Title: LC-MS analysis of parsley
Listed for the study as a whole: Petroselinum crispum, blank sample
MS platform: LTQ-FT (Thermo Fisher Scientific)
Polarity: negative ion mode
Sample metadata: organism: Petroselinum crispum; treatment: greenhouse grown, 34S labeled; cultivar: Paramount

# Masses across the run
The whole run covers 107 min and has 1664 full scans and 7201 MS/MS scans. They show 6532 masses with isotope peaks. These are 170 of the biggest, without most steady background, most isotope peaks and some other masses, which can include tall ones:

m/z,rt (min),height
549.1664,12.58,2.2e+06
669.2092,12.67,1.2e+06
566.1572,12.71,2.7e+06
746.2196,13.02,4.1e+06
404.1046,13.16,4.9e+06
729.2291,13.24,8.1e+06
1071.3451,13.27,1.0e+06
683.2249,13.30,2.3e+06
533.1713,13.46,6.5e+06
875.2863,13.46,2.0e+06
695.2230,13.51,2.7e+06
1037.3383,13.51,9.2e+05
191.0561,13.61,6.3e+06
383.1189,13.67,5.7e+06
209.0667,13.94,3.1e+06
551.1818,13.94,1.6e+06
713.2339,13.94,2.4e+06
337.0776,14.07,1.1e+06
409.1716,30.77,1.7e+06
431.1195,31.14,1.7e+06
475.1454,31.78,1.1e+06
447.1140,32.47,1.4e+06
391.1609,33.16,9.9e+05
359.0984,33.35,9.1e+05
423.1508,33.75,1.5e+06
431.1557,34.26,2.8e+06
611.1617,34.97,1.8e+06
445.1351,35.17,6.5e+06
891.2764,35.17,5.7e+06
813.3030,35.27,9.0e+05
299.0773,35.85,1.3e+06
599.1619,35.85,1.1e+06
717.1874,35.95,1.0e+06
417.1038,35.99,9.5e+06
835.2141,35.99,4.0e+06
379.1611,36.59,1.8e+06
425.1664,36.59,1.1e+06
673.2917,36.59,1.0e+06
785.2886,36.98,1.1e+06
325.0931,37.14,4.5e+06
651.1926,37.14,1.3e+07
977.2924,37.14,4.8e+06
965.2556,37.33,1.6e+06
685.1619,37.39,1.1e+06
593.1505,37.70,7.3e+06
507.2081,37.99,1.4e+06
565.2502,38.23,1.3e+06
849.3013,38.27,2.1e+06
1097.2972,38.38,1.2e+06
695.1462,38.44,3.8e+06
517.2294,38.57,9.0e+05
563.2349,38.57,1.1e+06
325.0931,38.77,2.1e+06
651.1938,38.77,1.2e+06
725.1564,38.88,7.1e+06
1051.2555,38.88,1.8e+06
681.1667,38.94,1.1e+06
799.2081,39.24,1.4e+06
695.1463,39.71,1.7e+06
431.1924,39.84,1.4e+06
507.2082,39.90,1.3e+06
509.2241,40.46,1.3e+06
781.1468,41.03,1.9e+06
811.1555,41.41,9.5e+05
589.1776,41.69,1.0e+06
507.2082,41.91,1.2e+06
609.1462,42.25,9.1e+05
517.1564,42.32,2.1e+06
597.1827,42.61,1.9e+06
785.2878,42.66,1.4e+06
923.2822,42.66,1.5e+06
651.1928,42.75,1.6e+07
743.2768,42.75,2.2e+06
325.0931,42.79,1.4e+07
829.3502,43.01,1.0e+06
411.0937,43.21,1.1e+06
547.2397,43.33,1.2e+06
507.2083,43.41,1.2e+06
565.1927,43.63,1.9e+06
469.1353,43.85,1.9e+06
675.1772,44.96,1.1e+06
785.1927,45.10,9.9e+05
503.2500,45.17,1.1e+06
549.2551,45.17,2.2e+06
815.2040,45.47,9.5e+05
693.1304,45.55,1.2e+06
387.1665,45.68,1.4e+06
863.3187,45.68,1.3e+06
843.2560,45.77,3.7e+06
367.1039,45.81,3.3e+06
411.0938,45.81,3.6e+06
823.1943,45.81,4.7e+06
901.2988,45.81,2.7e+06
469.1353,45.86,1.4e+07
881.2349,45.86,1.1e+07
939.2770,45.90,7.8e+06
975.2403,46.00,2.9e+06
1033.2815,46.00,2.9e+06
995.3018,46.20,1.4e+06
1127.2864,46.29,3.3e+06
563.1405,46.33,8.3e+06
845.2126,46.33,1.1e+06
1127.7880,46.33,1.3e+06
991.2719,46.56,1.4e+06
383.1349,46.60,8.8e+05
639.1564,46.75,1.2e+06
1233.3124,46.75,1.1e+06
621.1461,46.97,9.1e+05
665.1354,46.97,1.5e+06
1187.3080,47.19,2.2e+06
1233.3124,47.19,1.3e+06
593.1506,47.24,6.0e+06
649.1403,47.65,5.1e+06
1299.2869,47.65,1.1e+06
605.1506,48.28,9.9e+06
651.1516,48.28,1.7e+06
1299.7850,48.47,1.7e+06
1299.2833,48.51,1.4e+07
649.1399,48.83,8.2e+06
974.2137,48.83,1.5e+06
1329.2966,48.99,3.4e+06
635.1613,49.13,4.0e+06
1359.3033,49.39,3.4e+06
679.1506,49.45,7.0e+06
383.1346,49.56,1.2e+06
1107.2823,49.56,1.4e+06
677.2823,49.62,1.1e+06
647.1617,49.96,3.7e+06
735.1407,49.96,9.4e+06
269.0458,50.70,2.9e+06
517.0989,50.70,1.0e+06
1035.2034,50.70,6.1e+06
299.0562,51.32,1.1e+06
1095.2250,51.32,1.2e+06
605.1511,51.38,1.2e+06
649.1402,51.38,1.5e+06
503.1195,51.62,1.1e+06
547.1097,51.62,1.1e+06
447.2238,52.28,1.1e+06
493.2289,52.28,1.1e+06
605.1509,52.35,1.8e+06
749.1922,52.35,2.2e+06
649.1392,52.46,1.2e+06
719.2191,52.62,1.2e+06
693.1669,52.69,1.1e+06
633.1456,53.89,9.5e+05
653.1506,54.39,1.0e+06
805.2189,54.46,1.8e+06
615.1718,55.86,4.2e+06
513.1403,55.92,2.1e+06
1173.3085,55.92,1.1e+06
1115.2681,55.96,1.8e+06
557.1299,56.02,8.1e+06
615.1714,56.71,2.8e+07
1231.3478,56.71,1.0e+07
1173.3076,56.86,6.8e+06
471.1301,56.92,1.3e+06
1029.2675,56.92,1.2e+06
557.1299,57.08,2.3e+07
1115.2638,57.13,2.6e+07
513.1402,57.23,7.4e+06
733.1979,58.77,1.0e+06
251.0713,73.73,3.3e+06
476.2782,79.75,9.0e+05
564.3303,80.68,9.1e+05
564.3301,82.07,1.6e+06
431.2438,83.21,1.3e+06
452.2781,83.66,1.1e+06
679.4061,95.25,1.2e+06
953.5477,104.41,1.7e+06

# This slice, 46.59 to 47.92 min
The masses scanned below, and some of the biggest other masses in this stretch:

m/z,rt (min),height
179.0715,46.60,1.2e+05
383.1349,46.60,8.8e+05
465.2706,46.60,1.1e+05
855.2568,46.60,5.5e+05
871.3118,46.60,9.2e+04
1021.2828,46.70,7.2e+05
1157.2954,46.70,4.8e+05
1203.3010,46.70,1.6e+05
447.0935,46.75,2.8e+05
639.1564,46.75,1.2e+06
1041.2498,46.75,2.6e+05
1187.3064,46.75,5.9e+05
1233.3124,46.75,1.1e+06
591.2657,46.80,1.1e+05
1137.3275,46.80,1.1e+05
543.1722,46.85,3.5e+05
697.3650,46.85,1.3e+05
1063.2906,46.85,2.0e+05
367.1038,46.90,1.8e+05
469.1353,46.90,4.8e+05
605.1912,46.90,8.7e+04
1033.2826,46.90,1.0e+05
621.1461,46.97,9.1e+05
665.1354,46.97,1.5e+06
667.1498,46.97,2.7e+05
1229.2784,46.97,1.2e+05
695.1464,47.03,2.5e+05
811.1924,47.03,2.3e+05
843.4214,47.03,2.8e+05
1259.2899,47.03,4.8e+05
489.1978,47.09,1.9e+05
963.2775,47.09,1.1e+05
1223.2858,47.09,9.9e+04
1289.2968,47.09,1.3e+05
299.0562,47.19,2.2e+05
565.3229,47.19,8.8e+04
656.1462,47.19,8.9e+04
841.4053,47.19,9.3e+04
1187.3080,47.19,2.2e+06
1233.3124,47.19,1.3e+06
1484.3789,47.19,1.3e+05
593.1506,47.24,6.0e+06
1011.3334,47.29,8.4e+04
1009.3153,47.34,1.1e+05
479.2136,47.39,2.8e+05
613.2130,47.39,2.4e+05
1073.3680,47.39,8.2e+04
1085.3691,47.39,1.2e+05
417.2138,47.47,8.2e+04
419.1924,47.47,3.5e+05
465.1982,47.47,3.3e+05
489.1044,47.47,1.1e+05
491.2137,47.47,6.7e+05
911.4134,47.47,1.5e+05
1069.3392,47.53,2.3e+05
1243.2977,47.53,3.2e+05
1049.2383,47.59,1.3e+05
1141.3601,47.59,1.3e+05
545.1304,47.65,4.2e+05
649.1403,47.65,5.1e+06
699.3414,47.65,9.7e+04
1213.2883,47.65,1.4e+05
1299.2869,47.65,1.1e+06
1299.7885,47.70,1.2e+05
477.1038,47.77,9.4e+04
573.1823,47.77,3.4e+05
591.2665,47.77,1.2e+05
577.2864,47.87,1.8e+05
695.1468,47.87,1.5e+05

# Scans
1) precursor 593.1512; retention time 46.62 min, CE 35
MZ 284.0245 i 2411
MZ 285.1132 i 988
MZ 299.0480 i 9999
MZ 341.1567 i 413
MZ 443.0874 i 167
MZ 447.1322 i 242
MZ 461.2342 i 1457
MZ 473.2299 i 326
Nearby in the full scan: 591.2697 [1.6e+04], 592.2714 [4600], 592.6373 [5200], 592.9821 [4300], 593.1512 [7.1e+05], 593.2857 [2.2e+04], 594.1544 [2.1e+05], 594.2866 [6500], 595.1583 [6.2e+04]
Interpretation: Ion formula probably C27H29O15-. This scan alone may not settle the call.

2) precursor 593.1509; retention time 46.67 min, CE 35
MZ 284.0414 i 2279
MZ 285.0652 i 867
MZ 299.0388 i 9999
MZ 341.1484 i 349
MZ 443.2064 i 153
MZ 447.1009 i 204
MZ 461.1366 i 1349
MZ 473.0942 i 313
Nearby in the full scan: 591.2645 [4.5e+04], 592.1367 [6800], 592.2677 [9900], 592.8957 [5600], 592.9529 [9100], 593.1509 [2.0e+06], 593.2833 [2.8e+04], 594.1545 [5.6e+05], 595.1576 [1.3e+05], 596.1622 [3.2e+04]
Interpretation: Ion formula probably C27H29O15-. This scan alone may not settle the call.

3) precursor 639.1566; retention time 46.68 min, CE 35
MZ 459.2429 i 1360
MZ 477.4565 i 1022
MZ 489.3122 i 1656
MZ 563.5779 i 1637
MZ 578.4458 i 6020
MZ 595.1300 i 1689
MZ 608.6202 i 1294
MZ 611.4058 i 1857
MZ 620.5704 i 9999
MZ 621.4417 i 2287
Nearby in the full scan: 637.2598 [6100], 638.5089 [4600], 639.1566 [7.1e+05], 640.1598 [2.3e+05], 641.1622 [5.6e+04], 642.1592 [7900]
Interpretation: Ion formula probably C28H31O17-. Some main peaks are unassigned, so the spectrum may be mixed.

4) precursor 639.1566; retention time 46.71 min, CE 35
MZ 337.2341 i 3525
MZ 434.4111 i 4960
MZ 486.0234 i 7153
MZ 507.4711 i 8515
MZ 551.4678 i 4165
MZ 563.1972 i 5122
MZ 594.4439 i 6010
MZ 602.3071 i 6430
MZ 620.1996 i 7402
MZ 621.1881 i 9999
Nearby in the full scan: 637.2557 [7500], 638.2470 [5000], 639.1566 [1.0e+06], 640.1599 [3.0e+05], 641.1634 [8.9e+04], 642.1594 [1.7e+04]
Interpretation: Ion formula probably C28H31O17-. Some main peaks are unassigned, so the spectrum may be mixed.

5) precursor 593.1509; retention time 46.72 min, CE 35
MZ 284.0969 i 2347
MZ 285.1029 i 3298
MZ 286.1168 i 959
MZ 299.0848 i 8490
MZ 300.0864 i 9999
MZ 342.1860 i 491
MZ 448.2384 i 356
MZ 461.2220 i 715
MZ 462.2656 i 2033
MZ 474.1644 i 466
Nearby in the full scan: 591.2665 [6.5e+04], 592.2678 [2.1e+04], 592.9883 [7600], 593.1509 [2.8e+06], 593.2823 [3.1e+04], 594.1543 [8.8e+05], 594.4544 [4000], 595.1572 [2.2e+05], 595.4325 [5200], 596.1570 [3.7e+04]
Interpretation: Ion formula probably C27H29O15-. This scan alone may not settle the call.

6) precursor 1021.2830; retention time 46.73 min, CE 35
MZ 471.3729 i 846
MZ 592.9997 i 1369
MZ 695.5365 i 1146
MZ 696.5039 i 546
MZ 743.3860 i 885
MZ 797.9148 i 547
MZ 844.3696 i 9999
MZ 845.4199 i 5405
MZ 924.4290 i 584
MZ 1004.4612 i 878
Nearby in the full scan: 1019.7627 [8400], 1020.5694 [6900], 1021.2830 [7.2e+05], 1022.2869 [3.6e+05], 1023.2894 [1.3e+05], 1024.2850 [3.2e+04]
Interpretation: Ion formula probably C46H53O26-. This scan alone may not settle the call. Some main peaks are unassigned, so the spectrum may be mixed.

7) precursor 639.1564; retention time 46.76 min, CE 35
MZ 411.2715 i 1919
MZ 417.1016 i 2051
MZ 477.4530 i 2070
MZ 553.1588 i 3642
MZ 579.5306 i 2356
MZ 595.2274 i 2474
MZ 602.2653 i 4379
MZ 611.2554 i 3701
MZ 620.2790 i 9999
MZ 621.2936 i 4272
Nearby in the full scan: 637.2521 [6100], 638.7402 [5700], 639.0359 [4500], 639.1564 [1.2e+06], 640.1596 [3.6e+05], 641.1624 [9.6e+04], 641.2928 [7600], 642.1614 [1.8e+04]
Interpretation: Composition C28H31O17-; not identified further. Some main peaks are unassigned, so the spectrum may be mixed.

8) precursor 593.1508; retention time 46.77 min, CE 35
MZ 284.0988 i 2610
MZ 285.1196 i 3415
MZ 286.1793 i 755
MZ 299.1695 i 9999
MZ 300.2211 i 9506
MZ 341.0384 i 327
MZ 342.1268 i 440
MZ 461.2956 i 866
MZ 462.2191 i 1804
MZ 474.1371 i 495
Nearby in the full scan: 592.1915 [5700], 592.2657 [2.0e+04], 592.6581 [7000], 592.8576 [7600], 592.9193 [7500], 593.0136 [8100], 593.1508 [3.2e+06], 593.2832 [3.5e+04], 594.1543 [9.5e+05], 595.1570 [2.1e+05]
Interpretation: Ion formula probably C27H29O15-. This scan alone may not settle the call. Some main peaks are unassigned, so the spectrum may be mixed.

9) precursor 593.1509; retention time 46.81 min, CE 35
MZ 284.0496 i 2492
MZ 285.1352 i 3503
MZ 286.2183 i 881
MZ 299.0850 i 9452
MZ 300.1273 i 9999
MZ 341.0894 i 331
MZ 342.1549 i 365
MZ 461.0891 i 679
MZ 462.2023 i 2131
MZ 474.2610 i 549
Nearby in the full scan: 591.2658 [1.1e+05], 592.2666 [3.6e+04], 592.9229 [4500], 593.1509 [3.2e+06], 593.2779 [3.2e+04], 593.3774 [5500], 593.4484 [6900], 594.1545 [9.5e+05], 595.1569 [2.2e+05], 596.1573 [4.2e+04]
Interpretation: Ion formula probably C27H29O15-. This scan alone may not settle the call.

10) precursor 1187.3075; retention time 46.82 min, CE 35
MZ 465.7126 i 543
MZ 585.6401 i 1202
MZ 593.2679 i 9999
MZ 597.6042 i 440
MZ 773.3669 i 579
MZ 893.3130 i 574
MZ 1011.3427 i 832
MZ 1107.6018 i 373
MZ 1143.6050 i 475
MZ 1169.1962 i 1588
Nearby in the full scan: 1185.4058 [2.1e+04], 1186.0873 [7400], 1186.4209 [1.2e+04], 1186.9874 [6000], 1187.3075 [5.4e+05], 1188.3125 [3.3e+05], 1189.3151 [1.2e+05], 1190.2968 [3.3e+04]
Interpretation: Ion formula probably C54H59O30-. This scan alone may not settle the call. Some main peaks are unassigned, so the spectrum may be mixed.

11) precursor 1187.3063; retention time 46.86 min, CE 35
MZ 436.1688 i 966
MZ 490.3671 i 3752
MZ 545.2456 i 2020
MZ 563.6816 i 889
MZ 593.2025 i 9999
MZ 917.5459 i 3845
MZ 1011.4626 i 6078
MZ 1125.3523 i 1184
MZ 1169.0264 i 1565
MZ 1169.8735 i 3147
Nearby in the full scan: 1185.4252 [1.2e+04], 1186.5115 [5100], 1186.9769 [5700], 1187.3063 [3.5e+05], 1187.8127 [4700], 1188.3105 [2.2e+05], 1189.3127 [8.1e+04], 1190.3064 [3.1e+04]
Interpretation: Ion formula probably C54H59O30-. This scan alone may not settle the call. Some main peaks are unassigned, so the spectrum may be mixed.

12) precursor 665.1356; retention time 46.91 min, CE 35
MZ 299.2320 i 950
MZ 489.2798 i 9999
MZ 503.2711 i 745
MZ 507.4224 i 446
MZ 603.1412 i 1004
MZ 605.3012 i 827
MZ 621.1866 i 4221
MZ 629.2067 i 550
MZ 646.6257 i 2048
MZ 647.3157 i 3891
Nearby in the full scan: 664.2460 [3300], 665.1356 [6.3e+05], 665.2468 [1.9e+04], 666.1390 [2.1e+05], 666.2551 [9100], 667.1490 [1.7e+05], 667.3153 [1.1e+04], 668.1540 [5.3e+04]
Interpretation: Ion formula probably C29H29O18-. This scan alone may not settle the call. Some main peaks are unassigned, so the spectrum may be mixed.

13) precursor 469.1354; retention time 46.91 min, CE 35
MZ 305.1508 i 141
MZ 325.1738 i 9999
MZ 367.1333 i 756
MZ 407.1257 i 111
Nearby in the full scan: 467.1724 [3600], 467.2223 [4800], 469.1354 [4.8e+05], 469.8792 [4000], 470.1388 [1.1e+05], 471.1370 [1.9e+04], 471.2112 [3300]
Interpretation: Ion formula probably C21H25O12-. This scan alone may not settle the call. Some main peaks are unassigned, so the spectrum may be mixed.

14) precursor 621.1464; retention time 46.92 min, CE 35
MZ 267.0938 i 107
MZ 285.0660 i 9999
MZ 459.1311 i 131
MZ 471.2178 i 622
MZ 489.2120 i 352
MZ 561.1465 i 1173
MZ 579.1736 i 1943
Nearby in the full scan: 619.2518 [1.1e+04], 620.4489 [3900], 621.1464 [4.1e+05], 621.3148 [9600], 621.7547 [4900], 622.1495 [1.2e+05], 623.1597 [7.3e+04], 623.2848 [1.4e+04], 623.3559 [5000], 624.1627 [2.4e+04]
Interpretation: Ion formula probably C28H29O16-. This scan alone may not settle the call. Some main peaks are unassigned, so the spectrum may be mixed.

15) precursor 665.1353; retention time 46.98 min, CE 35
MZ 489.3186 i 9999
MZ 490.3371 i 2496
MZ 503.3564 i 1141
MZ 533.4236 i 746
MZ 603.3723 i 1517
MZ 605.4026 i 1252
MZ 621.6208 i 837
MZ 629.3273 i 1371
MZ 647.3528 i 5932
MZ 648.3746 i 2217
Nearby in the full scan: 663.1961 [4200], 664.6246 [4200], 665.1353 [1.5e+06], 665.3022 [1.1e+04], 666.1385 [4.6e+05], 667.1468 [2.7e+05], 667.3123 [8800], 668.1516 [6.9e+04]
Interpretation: Ion formula probably C29H29O18-. This scan alone may not settle the call. Some main peaks are unassigned, so the spectrum may be mixed.

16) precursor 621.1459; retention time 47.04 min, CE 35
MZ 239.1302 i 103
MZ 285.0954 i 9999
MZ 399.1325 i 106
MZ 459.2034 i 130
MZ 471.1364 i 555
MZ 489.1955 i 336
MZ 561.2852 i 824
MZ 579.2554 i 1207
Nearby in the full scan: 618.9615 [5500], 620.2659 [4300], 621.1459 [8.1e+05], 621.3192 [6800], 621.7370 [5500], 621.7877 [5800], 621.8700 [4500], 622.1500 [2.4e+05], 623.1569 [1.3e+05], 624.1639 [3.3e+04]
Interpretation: Ion formula probably C28H29O16-. This scan alone may not settle the call.

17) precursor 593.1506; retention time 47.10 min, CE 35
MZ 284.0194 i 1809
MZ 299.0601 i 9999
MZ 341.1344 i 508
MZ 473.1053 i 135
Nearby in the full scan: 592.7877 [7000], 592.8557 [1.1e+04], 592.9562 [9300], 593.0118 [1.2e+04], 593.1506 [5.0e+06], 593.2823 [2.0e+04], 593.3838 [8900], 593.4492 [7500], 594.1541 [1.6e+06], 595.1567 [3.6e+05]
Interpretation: Ion formula probably C27H29O15-. This scan alone may not settle the call.

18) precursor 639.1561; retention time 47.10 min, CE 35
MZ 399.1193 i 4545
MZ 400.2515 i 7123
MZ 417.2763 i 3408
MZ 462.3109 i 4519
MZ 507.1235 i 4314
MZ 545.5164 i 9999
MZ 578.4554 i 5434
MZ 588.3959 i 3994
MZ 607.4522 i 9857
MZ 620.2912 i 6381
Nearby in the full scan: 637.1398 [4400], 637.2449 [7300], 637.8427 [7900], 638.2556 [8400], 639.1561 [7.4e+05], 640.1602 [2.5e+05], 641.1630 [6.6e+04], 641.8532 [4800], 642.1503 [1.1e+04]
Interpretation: Ion formula probably C28H31O17-. Some main peaks are unassigned, so the spectrum may be mixed.

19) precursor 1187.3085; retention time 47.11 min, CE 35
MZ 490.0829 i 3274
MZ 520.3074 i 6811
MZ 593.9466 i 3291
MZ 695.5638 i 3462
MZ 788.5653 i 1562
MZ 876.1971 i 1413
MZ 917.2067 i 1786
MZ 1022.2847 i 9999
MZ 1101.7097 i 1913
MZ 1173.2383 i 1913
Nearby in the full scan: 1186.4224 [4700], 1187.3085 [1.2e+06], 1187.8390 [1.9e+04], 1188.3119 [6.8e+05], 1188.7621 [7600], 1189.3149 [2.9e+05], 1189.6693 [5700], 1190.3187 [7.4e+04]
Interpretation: Ion formula probably C54H59O30-. Some main peaks are unassigned, so the spectrum may be mixed.

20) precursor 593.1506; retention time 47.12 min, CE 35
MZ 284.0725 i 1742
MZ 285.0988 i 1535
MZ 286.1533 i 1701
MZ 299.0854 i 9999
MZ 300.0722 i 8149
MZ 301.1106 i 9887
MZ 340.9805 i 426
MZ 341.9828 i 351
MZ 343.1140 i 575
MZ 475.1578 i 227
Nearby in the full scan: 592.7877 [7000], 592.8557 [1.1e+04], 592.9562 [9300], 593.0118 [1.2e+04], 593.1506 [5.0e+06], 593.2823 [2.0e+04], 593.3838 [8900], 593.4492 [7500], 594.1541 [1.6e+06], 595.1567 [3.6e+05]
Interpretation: Composition C27H29O15-; not identified further. This scan alone may not settle the call.

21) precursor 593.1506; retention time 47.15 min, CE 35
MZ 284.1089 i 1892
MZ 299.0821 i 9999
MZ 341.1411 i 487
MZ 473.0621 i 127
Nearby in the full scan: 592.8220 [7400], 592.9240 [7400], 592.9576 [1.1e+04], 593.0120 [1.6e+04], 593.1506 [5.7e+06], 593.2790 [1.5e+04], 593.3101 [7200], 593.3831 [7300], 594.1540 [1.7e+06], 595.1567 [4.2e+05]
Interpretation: Composition C27H29O15-; not identified further. This scan alone may not settle the call. Some main peaks are unassigned, so the spectrum may be mixed.

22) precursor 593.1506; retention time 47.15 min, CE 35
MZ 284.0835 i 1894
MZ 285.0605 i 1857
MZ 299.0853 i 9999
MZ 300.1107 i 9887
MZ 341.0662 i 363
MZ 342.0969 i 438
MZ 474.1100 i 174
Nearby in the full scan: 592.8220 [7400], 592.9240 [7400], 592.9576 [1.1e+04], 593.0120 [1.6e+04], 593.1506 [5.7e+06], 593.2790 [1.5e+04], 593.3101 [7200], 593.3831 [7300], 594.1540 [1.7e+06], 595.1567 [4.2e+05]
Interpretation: Composition C27H29O15-; not identified further. This scan alone may not settle the call.

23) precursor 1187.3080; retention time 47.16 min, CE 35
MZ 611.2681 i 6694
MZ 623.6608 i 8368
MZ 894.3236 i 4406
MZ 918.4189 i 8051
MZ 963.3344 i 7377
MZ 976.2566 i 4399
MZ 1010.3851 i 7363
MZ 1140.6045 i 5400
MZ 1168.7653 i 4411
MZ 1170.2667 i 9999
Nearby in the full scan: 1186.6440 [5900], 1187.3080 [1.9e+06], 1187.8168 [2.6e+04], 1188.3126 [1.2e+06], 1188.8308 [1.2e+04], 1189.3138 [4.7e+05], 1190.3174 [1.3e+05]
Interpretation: Ion formula probably C54H59O30-. This scan alone may not settle the call. Some main peaks are unassigned, so the spectrum may be mixed.

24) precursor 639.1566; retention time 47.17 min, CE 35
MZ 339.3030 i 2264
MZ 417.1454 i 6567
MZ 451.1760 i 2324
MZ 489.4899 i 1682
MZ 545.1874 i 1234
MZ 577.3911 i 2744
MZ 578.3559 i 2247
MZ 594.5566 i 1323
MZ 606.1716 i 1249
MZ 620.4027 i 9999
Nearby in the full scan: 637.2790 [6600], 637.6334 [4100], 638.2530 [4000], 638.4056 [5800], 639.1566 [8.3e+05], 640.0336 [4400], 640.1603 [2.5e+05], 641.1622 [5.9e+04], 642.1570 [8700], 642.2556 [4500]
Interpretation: Ion formula probably C28H31O17-. This scan alone may not settle the call. Some main peaks are unassigned, so the spectrum may be mixed.

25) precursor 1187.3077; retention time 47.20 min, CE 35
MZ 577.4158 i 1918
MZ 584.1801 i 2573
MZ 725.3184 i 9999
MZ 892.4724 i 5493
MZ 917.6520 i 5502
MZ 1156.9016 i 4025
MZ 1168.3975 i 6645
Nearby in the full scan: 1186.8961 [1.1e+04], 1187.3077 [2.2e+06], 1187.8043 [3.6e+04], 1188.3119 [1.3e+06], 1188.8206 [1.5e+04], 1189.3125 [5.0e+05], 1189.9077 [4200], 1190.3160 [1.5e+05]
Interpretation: Ion formula probably C54H59O30-. Some main peaks are unassigned, so the spectrum may be mixed.

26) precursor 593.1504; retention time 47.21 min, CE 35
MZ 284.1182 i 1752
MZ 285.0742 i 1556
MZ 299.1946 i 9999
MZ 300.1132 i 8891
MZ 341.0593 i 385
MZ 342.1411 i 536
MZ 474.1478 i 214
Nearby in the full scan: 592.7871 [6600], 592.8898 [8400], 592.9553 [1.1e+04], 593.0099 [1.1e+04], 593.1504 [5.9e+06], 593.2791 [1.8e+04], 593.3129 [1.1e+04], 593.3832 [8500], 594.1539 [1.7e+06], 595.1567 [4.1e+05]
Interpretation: Composition C27H29O15-; not identified further. This scan alone may not settle the call.

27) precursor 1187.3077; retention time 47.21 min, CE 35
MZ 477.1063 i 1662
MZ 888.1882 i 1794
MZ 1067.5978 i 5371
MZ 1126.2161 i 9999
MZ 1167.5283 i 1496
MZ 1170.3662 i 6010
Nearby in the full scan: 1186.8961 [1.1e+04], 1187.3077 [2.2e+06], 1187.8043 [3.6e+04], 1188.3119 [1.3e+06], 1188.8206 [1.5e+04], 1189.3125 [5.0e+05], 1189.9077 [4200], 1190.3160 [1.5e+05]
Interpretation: Ion formula probably C54H59O30-. This scan alone may not settle the call. Some main peaks are unassigned, so the spectrum may be mixed.

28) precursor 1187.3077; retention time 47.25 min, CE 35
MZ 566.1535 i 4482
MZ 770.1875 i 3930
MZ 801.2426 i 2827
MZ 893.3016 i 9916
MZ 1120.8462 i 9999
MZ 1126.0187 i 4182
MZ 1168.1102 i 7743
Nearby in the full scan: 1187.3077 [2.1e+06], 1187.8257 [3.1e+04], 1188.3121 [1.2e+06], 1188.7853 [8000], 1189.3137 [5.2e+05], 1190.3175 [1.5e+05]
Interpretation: Ion formula probably C54H59O30-. Some main peaks are unassigned, so the spectrum may be mixed.

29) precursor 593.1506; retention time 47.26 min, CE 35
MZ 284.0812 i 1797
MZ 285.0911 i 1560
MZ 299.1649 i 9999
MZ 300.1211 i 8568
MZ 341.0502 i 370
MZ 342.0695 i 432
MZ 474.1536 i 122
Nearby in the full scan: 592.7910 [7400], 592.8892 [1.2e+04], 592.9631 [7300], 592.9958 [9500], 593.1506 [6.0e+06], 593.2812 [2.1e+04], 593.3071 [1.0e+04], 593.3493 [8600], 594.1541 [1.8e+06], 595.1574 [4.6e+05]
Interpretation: Ion formula probably C27H29O15-. (p = 0.63).
Peaks: 300.1211: C14H20O7-• | 299.1649: C19H23O3- | 285.0911: C20H13O2-

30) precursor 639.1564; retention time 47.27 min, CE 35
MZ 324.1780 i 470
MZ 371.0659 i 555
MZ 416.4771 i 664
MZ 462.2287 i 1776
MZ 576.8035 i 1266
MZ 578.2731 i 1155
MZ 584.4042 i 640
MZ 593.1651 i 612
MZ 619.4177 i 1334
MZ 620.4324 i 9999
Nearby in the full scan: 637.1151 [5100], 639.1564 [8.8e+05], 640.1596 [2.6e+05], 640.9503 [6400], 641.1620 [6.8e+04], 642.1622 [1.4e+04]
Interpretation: Ion formula probably C28H31O17-. Some main peaks are unassigned, so the spectrum may be mixed.

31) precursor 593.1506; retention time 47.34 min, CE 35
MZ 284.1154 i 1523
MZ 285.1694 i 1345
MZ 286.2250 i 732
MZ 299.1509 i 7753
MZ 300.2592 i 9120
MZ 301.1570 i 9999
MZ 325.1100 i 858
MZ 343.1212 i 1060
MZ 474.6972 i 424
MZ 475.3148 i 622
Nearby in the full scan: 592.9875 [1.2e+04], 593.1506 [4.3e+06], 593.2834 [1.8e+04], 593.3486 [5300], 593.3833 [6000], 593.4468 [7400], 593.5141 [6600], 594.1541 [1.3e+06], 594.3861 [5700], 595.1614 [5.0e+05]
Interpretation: Ion formula probably C27H29O15-. This scan alone may not settle the call.

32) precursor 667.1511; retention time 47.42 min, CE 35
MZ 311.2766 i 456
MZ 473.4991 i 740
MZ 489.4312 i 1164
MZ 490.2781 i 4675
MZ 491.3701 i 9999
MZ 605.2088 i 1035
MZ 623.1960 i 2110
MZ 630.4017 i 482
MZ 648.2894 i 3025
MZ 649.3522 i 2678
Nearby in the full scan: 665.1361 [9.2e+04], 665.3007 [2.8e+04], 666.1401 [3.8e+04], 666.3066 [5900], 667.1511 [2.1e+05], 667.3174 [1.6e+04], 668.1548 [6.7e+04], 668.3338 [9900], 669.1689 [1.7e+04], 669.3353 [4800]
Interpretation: Ion formula probably C29H31O18-. Some main peaks are unassigned, so the spectrum may be mixed.

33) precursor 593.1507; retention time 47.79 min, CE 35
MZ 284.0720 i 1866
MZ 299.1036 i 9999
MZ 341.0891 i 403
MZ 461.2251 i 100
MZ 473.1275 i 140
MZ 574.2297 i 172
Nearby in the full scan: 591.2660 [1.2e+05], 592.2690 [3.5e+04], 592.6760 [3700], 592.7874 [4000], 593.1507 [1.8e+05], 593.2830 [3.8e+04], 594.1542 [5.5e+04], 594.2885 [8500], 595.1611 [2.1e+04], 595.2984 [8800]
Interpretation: Ion formula probably C27H29O15-. This scan alone may not settle the call. Some main peaks are unassigned, so the spectrum may be mixed.

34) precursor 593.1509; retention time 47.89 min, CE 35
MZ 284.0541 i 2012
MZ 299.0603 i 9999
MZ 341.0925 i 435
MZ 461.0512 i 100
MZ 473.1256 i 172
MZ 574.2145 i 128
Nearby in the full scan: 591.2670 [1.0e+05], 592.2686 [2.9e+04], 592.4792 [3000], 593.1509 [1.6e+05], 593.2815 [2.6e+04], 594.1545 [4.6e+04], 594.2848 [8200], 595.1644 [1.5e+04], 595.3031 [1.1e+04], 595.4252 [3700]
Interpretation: Composition C27H29O15-; not identified further. This scan alone may not settle the call.

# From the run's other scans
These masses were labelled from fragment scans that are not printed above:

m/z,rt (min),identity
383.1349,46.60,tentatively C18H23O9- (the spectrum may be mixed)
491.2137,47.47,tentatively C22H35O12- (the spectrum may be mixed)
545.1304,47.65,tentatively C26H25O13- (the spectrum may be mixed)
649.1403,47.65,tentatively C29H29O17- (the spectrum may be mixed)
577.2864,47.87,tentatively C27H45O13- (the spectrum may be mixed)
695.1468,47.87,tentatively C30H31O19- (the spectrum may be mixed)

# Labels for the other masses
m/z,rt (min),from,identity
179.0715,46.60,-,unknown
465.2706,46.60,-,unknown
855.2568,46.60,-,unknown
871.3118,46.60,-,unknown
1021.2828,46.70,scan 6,tentatively C46H53O26- (the spectrum may be mixed)
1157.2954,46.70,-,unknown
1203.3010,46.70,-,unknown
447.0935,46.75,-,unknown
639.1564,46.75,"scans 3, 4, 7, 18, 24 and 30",tentatively C28H31O17- (the spectrum may be mixed)
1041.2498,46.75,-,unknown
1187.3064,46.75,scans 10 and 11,tentatively C54H59O30- (the spectrum may be mixed)
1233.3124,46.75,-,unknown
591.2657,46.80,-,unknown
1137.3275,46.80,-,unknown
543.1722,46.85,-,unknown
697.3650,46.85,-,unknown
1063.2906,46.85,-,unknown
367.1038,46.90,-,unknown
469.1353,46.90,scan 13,tentatively C21H25O12- (the spectrum may be mixed)
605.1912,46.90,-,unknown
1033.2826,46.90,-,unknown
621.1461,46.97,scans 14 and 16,tentatively C28H29O16- (the spectrum may be mixed)
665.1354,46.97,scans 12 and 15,tentatively C29H29O18- (the spectrum may be mixed)
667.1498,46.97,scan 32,tentatively C29H31O18- (the spectrum may be mixed)
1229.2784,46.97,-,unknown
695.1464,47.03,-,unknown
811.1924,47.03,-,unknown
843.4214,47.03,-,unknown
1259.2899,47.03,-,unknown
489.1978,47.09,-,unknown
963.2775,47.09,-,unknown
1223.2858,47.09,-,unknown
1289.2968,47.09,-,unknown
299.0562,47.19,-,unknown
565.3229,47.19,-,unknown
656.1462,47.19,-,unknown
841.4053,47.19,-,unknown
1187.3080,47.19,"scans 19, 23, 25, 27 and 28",tentatively C54H59O30- (the spectrum may be mixed)
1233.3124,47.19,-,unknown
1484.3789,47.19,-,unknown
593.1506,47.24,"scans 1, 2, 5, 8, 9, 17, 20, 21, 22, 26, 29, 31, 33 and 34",tentatively C27H29O15-
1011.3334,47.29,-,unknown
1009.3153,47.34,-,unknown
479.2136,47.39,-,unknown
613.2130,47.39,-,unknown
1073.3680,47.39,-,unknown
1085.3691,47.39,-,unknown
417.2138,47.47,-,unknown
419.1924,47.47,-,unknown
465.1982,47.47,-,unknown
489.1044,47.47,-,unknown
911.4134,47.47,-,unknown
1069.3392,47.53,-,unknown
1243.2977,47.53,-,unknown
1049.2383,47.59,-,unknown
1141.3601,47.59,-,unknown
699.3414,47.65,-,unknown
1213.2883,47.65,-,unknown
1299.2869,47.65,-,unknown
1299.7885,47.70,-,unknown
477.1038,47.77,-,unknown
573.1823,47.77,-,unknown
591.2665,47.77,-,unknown